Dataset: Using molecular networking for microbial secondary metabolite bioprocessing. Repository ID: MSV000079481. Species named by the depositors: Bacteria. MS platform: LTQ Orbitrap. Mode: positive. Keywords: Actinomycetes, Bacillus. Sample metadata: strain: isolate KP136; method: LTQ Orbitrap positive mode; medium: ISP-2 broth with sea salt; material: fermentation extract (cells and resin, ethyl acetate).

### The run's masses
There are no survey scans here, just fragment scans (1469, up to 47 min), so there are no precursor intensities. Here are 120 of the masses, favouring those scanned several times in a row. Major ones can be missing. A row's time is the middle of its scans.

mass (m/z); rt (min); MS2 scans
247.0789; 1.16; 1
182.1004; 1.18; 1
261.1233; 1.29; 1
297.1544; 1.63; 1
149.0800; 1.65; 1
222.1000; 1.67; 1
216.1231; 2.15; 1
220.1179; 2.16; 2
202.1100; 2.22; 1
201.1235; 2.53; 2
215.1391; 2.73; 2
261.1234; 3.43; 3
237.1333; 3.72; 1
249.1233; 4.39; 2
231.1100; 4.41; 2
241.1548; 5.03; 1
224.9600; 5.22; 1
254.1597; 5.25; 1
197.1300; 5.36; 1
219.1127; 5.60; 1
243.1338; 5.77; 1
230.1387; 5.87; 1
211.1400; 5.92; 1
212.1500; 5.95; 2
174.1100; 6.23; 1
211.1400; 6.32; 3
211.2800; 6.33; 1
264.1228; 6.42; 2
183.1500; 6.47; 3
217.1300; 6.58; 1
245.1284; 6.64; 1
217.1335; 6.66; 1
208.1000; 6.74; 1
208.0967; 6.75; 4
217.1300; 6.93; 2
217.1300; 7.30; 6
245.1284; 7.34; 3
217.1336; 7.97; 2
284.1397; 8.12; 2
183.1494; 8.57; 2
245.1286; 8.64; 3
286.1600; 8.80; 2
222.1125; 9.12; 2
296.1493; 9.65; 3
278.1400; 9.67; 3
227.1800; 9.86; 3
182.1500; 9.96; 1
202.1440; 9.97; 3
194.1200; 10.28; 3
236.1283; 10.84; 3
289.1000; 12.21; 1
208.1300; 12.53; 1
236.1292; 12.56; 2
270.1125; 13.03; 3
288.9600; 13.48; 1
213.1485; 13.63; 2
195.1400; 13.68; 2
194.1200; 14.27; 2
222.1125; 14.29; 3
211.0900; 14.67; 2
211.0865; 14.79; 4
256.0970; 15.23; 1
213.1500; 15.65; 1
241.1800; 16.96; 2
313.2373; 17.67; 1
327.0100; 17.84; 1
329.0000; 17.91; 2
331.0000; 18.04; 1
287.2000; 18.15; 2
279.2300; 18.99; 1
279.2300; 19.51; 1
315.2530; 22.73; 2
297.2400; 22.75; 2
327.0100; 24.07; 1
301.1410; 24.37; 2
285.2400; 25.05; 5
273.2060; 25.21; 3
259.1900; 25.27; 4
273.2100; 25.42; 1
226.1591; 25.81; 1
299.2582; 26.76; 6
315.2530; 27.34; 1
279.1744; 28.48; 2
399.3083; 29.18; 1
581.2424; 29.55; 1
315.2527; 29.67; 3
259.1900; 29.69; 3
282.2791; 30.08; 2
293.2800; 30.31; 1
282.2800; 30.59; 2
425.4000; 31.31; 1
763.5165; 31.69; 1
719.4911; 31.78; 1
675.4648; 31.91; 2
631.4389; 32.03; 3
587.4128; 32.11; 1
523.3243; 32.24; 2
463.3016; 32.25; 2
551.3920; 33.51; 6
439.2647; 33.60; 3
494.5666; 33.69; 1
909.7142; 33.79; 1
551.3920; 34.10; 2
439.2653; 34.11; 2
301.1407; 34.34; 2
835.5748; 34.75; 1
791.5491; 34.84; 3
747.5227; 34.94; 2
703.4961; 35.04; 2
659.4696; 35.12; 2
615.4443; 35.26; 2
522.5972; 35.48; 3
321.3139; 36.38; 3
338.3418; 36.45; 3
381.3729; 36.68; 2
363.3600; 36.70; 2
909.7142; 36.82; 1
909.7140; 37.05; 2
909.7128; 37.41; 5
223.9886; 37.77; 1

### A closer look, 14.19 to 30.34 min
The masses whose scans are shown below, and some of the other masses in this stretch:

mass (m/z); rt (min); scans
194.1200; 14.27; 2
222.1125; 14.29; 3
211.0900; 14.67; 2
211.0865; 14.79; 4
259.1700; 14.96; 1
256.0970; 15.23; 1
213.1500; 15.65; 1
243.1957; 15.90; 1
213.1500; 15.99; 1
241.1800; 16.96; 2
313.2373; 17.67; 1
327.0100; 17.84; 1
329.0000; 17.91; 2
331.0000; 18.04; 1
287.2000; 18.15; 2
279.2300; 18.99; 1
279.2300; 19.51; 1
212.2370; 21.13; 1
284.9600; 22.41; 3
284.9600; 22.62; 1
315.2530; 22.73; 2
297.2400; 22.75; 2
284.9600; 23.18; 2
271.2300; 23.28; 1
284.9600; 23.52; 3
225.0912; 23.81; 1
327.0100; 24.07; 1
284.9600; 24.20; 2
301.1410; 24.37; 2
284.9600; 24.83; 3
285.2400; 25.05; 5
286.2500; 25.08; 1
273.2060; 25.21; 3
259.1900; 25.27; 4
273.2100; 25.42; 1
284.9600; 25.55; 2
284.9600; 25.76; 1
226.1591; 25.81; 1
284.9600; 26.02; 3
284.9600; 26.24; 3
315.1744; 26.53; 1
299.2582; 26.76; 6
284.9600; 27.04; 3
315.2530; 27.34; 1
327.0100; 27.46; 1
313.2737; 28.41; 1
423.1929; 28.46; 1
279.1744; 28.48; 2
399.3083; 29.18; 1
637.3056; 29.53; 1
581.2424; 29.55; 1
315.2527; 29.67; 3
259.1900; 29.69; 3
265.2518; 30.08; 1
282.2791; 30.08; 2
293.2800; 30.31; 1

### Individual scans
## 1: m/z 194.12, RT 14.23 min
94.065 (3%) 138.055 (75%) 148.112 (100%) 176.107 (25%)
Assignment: No formula scored well. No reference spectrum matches.

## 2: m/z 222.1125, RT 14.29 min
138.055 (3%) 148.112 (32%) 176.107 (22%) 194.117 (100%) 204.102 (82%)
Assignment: Low-mass fragments fit 148.112 C10H14N+. No formula scored well. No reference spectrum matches.

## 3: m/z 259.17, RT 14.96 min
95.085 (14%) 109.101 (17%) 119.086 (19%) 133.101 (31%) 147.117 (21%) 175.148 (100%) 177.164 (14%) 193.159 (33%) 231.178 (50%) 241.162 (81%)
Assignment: Low-mass fragments fit 147.117 C11H15+, 133.101 C10H13+, 119.086 C9H11+, 109.101 C8H13+, 95.085 C7H11+. No formula scored well. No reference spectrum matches.

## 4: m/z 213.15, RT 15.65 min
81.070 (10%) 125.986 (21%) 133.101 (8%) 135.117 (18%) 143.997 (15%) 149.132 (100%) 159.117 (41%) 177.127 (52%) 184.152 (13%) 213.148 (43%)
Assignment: Low-mass fragments fit 159.117 C12H15+, 149.132 C11H17+, 135.117 C10H15+, 81.070 C6H9+. No formula scored well. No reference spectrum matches.

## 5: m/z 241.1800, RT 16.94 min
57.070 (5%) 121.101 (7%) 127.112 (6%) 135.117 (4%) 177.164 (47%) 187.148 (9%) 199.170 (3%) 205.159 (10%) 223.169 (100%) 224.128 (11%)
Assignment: Low-mass fragments fit 127.112 C8H15O+, 121.101 C9H13+. No formula scored well. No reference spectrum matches.

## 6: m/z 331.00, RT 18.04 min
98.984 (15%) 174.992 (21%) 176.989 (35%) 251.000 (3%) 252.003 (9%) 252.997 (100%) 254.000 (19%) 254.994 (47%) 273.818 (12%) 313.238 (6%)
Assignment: No formula scored well. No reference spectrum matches.

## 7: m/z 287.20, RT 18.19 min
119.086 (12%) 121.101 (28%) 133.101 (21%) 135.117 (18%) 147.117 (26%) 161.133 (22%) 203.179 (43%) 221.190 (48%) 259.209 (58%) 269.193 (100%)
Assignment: Low-mass fragments fit 161.133 C12H17+, 147.117 C11H15+, 135.117 C10H15+, 133.101 C10H13+, 121.101 C9H13+, 119.086 C9H11+. No formula scored well. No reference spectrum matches.

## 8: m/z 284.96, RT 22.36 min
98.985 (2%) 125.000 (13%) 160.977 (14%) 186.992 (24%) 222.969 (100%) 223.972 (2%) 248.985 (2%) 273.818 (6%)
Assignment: Putatively Tris(2-chloroethyl) phosphate (C6H12Cl3O4P, [M+H]+): O=P(OCCCl)(OCCCl)OCCCl Stereochemistry is not determined. (Organic phosphoric acids and derivatives).
Fragment ions:
  248.985: C6H12Cl2O4P+ (HCl lost)

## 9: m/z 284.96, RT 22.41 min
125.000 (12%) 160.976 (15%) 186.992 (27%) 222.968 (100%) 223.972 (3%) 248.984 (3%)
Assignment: Tris(2-chloroethyl) phosphate, C6H12Cl3O4P, [M+H]+, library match (level 2). SMILES O=P(OCCCl)(OCCCl)OCCCl. (Organic acids and derivatives / Organic phosphoric acids and derivatives).
Fragment ions:
  248.984: C6H12Cl2O4P+ (HCl lost)

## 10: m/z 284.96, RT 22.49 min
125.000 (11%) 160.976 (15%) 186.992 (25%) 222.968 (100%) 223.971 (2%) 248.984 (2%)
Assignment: [M+H]+ of Tris(2-chloroethyl) phosphate (C6H12Cl3O4P); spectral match. O=P(OCCCl)(OCCCl)OCCCl A positional isomer or stereoisomer could give the same spectrum. Compound class: Organic phosphoric acids and derivatives.
Fragment ions:
  248.984: C6H12Cl2O4P+ (HCl lost)

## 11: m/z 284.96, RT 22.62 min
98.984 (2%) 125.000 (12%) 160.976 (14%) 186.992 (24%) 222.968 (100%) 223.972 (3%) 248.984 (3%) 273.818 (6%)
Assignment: Level 2: Tris(2-chloroethyl) phosphate | C6H12Cl3O4P | [M+H]+ | O=P(OCCCl)(OCCCl)OCCCl. Compound class: Organic acids and derivatives / Organic phosphoric acids and derivatives.
Fragment ions:
  248.984: C6H12Cl2O4P+ (HCl lost)

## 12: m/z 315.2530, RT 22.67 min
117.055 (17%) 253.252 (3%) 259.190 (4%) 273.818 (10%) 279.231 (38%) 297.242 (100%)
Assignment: Lipid FA 18:1;O2 (C18H34O4, [M+H]+), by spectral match.
Fragment ions:
  297.242: C18H33O3+ (H2O lost)
  279.231: C18H31O2+ (2 H2O lost)
  259.190: C14H27O4+ (C4H8 lost)

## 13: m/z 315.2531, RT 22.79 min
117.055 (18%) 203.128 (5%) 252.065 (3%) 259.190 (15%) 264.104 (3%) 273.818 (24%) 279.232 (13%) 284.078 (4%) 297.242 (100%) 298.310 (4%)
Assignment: Low-mass fragments fit 117.055 C5H9O3+. No formula scored well. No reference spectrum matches.

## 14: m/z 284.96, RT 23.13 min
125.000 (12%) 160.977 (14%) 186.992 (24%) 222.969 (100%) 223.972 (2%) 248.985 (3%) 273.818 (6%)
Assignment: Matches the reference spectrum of Tris(2-chloroethyl) phosphate. Formula C6H12Cl3O4P, ion [M+H]+, structure O=P(OCCCl)(OCCCl)OCCCl. No standard was run, so an isomer is possible. Belongs to Organic acids and derivatives > Organic phosphoric acids and derivatives.
Fragment ions:
  248.985: C6H12Cl2O4P+ (HCl lost)

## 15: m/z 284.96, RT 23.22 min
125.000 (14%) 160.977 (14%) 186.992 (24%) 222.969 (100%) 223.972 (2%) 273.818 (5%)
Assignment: Tris(2-chloroethyl) phosphate, C6H12Cl3O4P, [M+H]+, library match (level 2). SMILES O=P(OCCCl)(OCCCl)OCCCl No standard was run, so an isomer is possible. (Organic acids and derivatives > Organic phosphoric acids and derivatives)

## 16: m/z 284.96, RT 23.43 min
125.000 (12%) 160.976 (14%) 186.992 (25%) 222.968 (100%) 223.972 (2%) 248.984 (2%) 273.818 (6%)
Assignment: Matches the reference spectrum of Tris(2-chloroethyl) phosphate. Formula C6H12Cl3O4P, ion [M+H]+, structure ClCCOP(=O)(OCCCl)OCCCl. Compound class: Organic acids and derivatives > Organic phosphoric acids and derivatives.
Fragment ions:
  248.984: C6H12Cl2O4P+ (HCl lost)

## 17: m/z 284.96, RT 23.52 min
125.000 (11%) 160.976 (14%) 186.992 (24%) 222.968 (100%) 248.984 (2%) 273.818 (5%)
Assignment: C6H12Cl3O4P, seen as [M+H]+. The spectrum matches Tris(2-chloroethyl) phosphate, O=P(OCCCl)(OCCCl)OCCCl (MSI level 2). (Organic acids and derivatives > Organic phosphoric acids and derivatives).
Fragment ions:
  248.984: C6H12Cl2O4P+ (HCl lost)

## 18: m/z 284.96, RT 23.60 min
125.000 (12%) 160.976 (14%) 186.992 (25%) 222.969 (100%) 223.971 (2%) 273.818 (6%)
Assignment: Neutral formula C6H12Cl3O4P ([M+H]+); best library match Tris(2-chloroethyl) phosphate, SMILES O=P(OCCCl)(OCCCl)OCCCl. No standard was run, so an isomer is possible. Compound class: Organic acids and derivatives > Organic phosphoric acids and derivatives.

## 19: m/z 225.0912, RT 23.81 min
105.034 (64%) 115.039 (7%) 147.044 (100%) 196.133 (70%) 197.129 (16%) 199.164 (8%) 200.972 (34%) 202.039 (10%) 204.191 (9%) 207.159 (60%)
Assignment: No formula scored well. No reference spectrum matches.

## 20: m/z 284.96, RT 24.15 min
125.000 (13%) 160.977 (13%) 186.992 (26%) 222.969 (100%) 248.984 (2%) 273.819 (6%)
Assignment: C6H12Cl3O4P, seen as [M+H]+. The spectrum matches Tris(2-chloroethyl) phosphate, O=P(OCCCl)(OCCCl)OCCCl (MSI level 2).
Fragment ions:
  248.984: C6H12Cl2O4P+ (HCl lost)

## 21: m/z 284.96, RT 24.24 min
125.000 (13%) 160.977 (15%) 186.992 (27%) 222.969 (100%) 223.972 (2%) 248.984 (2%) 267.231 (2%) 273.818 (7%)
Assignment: [M+H]+ of Tris(2-chloroethyl) phosphate (C6H12Cl3O4P); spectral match. O=P(OCCCl)(OCCCl)OCCCl Regioisomers cannot be ruled out by MS2. Belongs to Organic phosphoric acids and derivatives.
Fragment ions:
  248.984: C6H12Cl2O4P+ (HCl lost)

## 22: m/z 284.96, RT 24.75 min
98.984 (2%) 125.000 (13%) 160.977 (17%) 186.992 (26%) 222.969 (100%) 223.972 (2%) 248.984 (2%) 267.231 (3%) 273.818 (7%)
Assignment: C6H12Cl3O4P, seen as [M+H]+. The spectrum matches Tris(2-chloroethyl) phosphate, O=P(OCCCl)(OCCCl)OCCCl (MSI level 2). Class: Organic acids and derivatives > Organic phosphoric acids and derivatives.
Fragment ions:
  248.984: C6H12Cl2O4P+ (HCl lost)

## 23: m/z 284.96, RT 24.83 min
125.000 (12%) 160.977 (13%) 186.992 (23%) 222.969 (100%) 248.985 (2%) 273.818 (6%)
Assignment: Neutral formula C6H12Cl3O4P ([M+H]+); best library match Tris(2-chloroethyl) phosphate, SMILES O=P(OCCCl)(OCCCl)OCCCl. Class: Organic acids and derivatives / Organic phosphoric acids and derivatives.
Fragment ions:
  248.985: C6H12Cl2O4P+ (HCl lost)

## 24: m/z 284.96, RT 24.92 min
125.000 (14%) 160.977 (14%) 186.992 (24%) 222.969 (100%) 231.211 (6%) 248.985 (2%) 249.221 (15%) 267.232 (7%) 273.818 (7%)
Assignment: [M+H]+, C6H12Cl3O4P, ClCCOP(=O)(OCCCl)OCCCl, Tris(2-chloroethyl) phosphate [level 2].
Fragment ions:
  248.985: C6H12Cl2O4P+ (HCl lost)

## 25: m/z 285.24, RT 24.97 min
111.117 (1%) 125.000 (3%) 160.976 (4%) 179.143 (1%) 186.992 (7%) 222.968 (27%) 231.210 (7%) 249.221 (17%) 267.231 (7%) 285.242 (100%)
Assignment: No formula scored well. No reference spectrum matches.

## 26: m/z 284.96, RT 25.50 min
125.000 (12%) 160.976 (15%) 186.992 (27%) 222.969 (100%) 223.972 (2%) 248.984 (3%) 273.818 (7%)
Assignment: [M+H]+ of Tris(2-chloroethyl) phosphate (C6H12Cl3O4P); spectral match. O=P(OCCCl)(OCCCl)OCCCl.
Fragment ions:
  248.984: C6H12Cl2O4P+ (HCl lost)

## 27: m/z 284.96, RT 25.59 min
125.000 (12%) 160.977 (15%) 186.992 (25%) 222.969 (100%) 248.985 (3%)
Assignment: [M+H]+, C6H12Cl3O4P, O=P(OCCCl)(OCCCl)OCCCl, Tris(2-chloroethyl) phosphate [level 2] Isomers are not excluded.
Fragment ions:
  248.985: C6H12Cl2O4P+ (HCl lost)

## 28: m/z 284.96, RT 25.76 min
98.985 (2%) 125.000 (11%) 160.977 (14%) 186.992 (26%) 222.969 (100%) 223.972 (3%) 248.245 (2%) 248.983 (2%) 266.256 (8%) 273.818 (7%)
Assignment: [M+H]+ of Tris(2-chloroethyl) phosphate (C6H12Cl3O4P); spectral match. O=P(OCCCl)(OCCCl)OCCCl A positional isomer or stereoisomer could give the same spectrum.
Fragment ions:
  248.983: C6H12Cl2O4P+ (HCl lost)

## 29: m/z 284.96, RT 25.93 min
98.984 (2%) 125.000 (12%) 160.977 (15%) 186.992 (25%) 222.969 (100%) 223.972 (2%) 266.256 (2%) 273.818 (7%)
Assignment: Neutral formula C6H12Cl3O4P ([M+H]+); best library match Tris(2-chloroethyl) phosphate, SMILES O=P(OCCCl)(OCCCl)OCCCl. Compound class: Organic phosphoric acids and derivatives.

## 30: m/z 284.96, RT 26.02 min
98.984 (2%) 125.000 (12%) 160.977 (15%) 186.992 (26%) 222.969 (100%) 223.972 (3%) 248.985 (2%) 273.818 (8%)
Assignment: [M+H]+ of Tris(2-chloroethyl) phosphate (C6H12Cl3O4P); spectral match. O=P(OCCCl)(OCCCl)OCCCl Regioisomers cannot be ruled out by MS2.
Fragment ions:
  248.985: C6H12Cl2O4P+ (HCl lost)

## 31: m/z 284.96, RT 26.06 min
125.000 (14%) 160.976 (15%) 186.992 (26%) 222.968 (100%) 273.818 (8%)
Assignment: [M+H]+ of Tris(2-chloroethyl) phosphate (C6H12Cl3O4P); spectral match. O=P(OCCCl)(OCCCl)OCCCl Isomers are not excluded.

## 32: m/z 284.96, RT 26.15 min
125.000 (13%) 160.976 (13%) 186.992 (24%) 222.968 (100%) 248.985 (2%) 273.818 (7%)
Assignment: [M+H]+, C6H12Cl3O4P, O=P(OCCCl)(OCCCl)OCCCl, Tris(2-chloroethyl) phosphate [level 2]. (Organic acids and derivatives / Organic phosphoric acids and derivatives).
Fragment ions:
  248.985: C6H12Cl2O4P+ (HCl lost)

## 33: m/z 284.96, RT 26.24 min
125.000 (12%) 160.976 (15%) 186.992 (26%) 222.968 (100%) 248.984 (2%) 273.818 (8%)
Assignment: [M+H]+ of Tris(2-chloroethyl) phosphate (C6H12Cl3O4P); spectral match. O=P(OCCCl)(OCCCl)OCCCl No standard was run, so an isomer is possible. Class: Organic acids and derivatives / Organic phosphoric acids and derivatives.
Fragment ions:
  248.984: C6H12Cl2O4P+ (HCl lost)

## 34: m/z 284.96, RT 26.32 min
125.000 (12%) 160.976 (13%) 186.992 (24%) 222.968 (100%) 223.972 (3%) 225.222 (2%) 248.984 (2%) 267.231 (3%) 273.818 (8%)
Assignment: [M+H]+, C6H12Cl3O4P, O(CCCl)P(=O)(OCCCl)OCCCl, Tris(2-chloroethyl) phosphate [level 2].
Fragment ions:
  248.984: C6H12Cl2O4P+ (HCl lost)

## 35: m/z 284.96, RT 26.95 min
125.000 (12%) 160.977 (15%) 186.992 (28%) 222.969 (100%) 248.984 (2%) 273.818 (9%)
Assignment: Neutral formula C6H12Cl3O4P ([M+H]+); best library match Tris(2-chloroethyl) phosphate, SMILES O=P(OCCCl)(OCCCl)OCCCl. Class: Organic acids and derivatives / Organic phosphoric acids and derivatives.
Fragment ions:
  248.984: C6H12Cl2O4P+ (HCl lost)

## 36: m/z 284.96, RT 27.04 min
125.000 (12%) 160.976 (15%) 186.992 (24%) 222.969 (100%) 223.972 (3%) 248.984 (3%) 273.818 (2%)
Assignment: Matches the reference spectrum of Tris(2-chloroethyl) phosphate. Formula C6H12Cl3O4P, ion [M+H]+, structure O=P(OCCCl)(OCCCl)OCCCl. Stereochemistry is not determined.
Fragment ions:
  248.984: C6H12Cl2O4P+ (HCl lost)

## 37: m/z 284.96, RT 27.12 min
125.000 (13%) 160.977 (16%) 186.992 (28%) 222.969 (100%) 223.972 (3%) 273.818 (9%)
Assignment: [M+H]+, C6H12Cl3O4P, O=P(OCCCl)(OCCCl)OCCCl, Tris(2-chloroethyl) phosphate [level 2]

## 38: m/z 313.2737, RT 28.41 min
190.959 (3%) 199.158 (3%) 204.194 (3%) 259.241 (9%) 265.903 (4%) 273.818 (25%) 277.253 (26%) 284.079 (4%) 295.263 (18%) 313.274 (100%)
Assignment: No formula scored well. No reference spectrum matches.

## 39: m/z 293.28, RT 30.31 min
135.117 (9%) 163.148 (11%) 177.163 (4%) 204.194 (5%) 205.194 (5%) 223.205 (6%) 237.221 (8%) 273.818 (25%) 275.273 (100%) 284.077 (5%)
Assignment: No formula scored well. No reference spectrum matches.

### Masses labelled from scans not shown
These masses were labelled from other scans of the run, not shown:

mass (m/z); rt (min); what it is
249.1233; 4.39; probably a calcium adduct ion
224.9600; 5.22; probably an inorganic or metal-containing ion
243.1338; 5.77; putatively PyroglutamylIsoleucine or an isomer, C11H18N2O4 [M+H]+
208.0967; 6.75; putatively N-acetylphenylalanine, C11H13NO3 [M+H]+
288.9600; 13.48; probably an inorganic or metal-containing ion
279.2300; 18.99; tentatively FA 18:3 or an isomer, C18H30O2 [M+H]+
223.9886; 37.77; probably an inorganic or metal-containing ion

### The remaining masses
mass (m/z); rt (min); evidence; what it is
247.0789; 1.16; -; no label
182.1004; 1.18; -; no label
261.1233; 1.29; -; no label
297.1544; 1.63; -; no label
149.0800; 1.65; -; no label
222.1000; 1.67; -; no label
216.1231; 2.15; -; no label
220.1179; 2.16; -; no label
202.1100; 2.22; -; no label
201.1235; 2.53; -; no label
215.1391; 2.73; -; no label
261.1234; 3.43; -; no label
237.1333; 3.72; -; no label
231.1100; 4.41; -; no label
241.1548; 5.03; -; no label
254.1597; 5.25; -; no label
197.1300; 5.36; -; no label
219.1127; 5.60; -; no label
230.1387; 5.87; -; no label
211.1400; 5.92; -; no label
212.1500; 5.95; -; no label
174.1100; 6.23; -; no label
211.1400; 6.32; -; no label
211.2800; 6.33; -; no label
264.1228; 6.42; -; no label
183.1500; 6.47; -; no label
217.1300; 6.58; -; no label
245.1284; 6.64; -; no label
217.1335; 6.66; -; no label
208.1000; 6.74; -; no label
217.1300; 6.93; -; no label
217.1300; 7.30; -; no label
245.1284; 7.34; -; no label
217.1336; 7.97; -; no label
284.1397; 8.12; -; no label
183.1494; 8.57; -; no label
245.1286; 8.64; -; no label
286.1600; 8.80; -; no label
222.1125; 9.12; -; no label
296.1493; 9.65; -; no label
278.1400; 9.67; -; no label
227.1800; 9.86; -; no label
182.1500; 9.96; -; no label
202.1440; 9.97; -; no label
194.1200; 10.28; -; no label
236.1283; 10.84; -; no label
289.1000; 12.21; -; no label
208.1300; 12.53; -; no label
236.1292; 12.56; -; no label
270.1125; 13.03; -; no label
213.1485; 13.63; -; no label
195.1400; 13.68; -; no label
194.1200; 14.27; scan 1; no label
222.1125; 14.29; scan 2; no label
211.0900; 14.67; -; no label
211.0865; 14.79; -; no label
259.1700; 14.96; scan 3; no label
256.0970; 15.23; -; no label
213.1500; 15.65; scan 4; no label
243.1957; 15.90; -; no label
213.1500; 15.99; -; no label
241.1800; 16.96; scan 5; no label
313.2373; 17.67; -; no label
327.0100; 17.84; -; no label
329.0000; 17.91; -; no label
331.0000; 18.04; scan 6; no label
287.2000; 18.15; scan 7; no label
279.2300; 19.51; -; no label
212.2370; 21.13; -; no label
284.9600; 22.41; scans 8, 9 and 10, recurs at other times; putatively Tris(2-chloroethyl) phosphate, C6H12Cl3O4P [M+H]+, usually a lab contaminant (perhaps background, or a peak's tail)
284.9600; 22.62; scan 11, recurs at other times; putatively Tris(2-chloroethyl) phosphate, C6H12Cl3O4P [M+H]+, usually a lab contaminant (perhaps background, or a peak's tail)
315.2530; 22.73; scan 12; putatively FA 18:1;O2, C18H34O4 [M+H]+
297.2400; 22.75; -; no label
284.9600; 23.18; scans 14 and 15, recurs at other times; putatively Tris(2-chloroethyl) phosphate, C6H12Cl3O4P [M+H]+, usually a lab contaminant (perhaps background, or a peak's tail)
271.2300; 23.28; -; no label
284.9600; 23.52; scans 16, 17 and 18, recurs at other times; putatively Tris(2-chloroethyl) phosphate, C6H12Cl3O4P [M+H]+, usually a lab contaminant (perhaps background, or a peak's tail)
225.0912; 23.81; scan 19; no label
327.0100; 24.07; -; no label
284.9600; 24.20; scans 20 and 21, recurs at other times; putatively Tris(2-chloroethyl) phosphate, C6H12Cl3O4P [M+H]+, usually a lab contaminant (perhaps background, or a peak's tail)
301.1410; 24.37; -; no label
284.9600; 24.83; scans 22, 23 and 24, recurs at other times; putatively Tris(2-chloroethyl) phosphate, C6H12Cl3O4P [M+H]+, usually a lab contaminant (perhaps background, or a peak's tail)
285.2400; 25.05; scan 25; no label
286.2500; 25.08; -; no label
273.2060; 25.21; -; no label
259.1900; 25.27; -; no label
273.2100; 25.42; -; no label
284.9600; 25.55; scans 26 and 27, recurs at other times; putatively Tris(2-chloroethyl) phosphate, C6H12Cl3O4P [M+H]+, usually a lab contaminant (perhaps background, or a peak's tail)
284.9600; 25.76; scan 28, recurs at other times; putatively Tris(2-chloroethyl) phosphate, C6H12Cl3O4P [M+H]+, usually a lab contaminant (perhaps background, or a peak's tail)
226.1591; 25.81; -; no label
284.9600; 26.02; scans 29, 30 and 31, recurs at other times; putatively Tris(2-chloroethyl) phosphate, C6H12Cl3O4P [M+H]+, usually a lab contaminant (perhaps background, or a peak's tail)
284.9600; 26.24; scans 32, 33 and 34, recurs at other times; putatively Tris(2-chloroethyl) phosphate, C6H12Cl3O4P [M+H]+, usually a lab contaminant (perhaps background, or a peak's tail)
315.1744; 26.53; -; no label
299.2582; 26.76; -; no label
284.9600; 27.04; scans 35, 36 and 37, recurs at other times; putatively Tris(2-chloroethyl) phosphate, C6H12Cl3O4P [M+H]+, usually a lab contaminant (perhaps background, or a peak's tail)
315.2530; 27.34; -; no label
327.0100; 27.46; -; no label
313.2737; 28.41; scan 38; no label
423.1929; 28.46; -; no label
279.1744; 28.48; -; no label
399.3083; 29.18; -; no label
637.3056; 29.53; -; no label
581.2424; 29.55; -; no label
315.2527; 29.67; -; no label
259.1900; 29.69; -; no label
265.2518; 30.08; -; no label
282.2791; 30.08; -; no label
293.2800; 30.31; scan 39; no label
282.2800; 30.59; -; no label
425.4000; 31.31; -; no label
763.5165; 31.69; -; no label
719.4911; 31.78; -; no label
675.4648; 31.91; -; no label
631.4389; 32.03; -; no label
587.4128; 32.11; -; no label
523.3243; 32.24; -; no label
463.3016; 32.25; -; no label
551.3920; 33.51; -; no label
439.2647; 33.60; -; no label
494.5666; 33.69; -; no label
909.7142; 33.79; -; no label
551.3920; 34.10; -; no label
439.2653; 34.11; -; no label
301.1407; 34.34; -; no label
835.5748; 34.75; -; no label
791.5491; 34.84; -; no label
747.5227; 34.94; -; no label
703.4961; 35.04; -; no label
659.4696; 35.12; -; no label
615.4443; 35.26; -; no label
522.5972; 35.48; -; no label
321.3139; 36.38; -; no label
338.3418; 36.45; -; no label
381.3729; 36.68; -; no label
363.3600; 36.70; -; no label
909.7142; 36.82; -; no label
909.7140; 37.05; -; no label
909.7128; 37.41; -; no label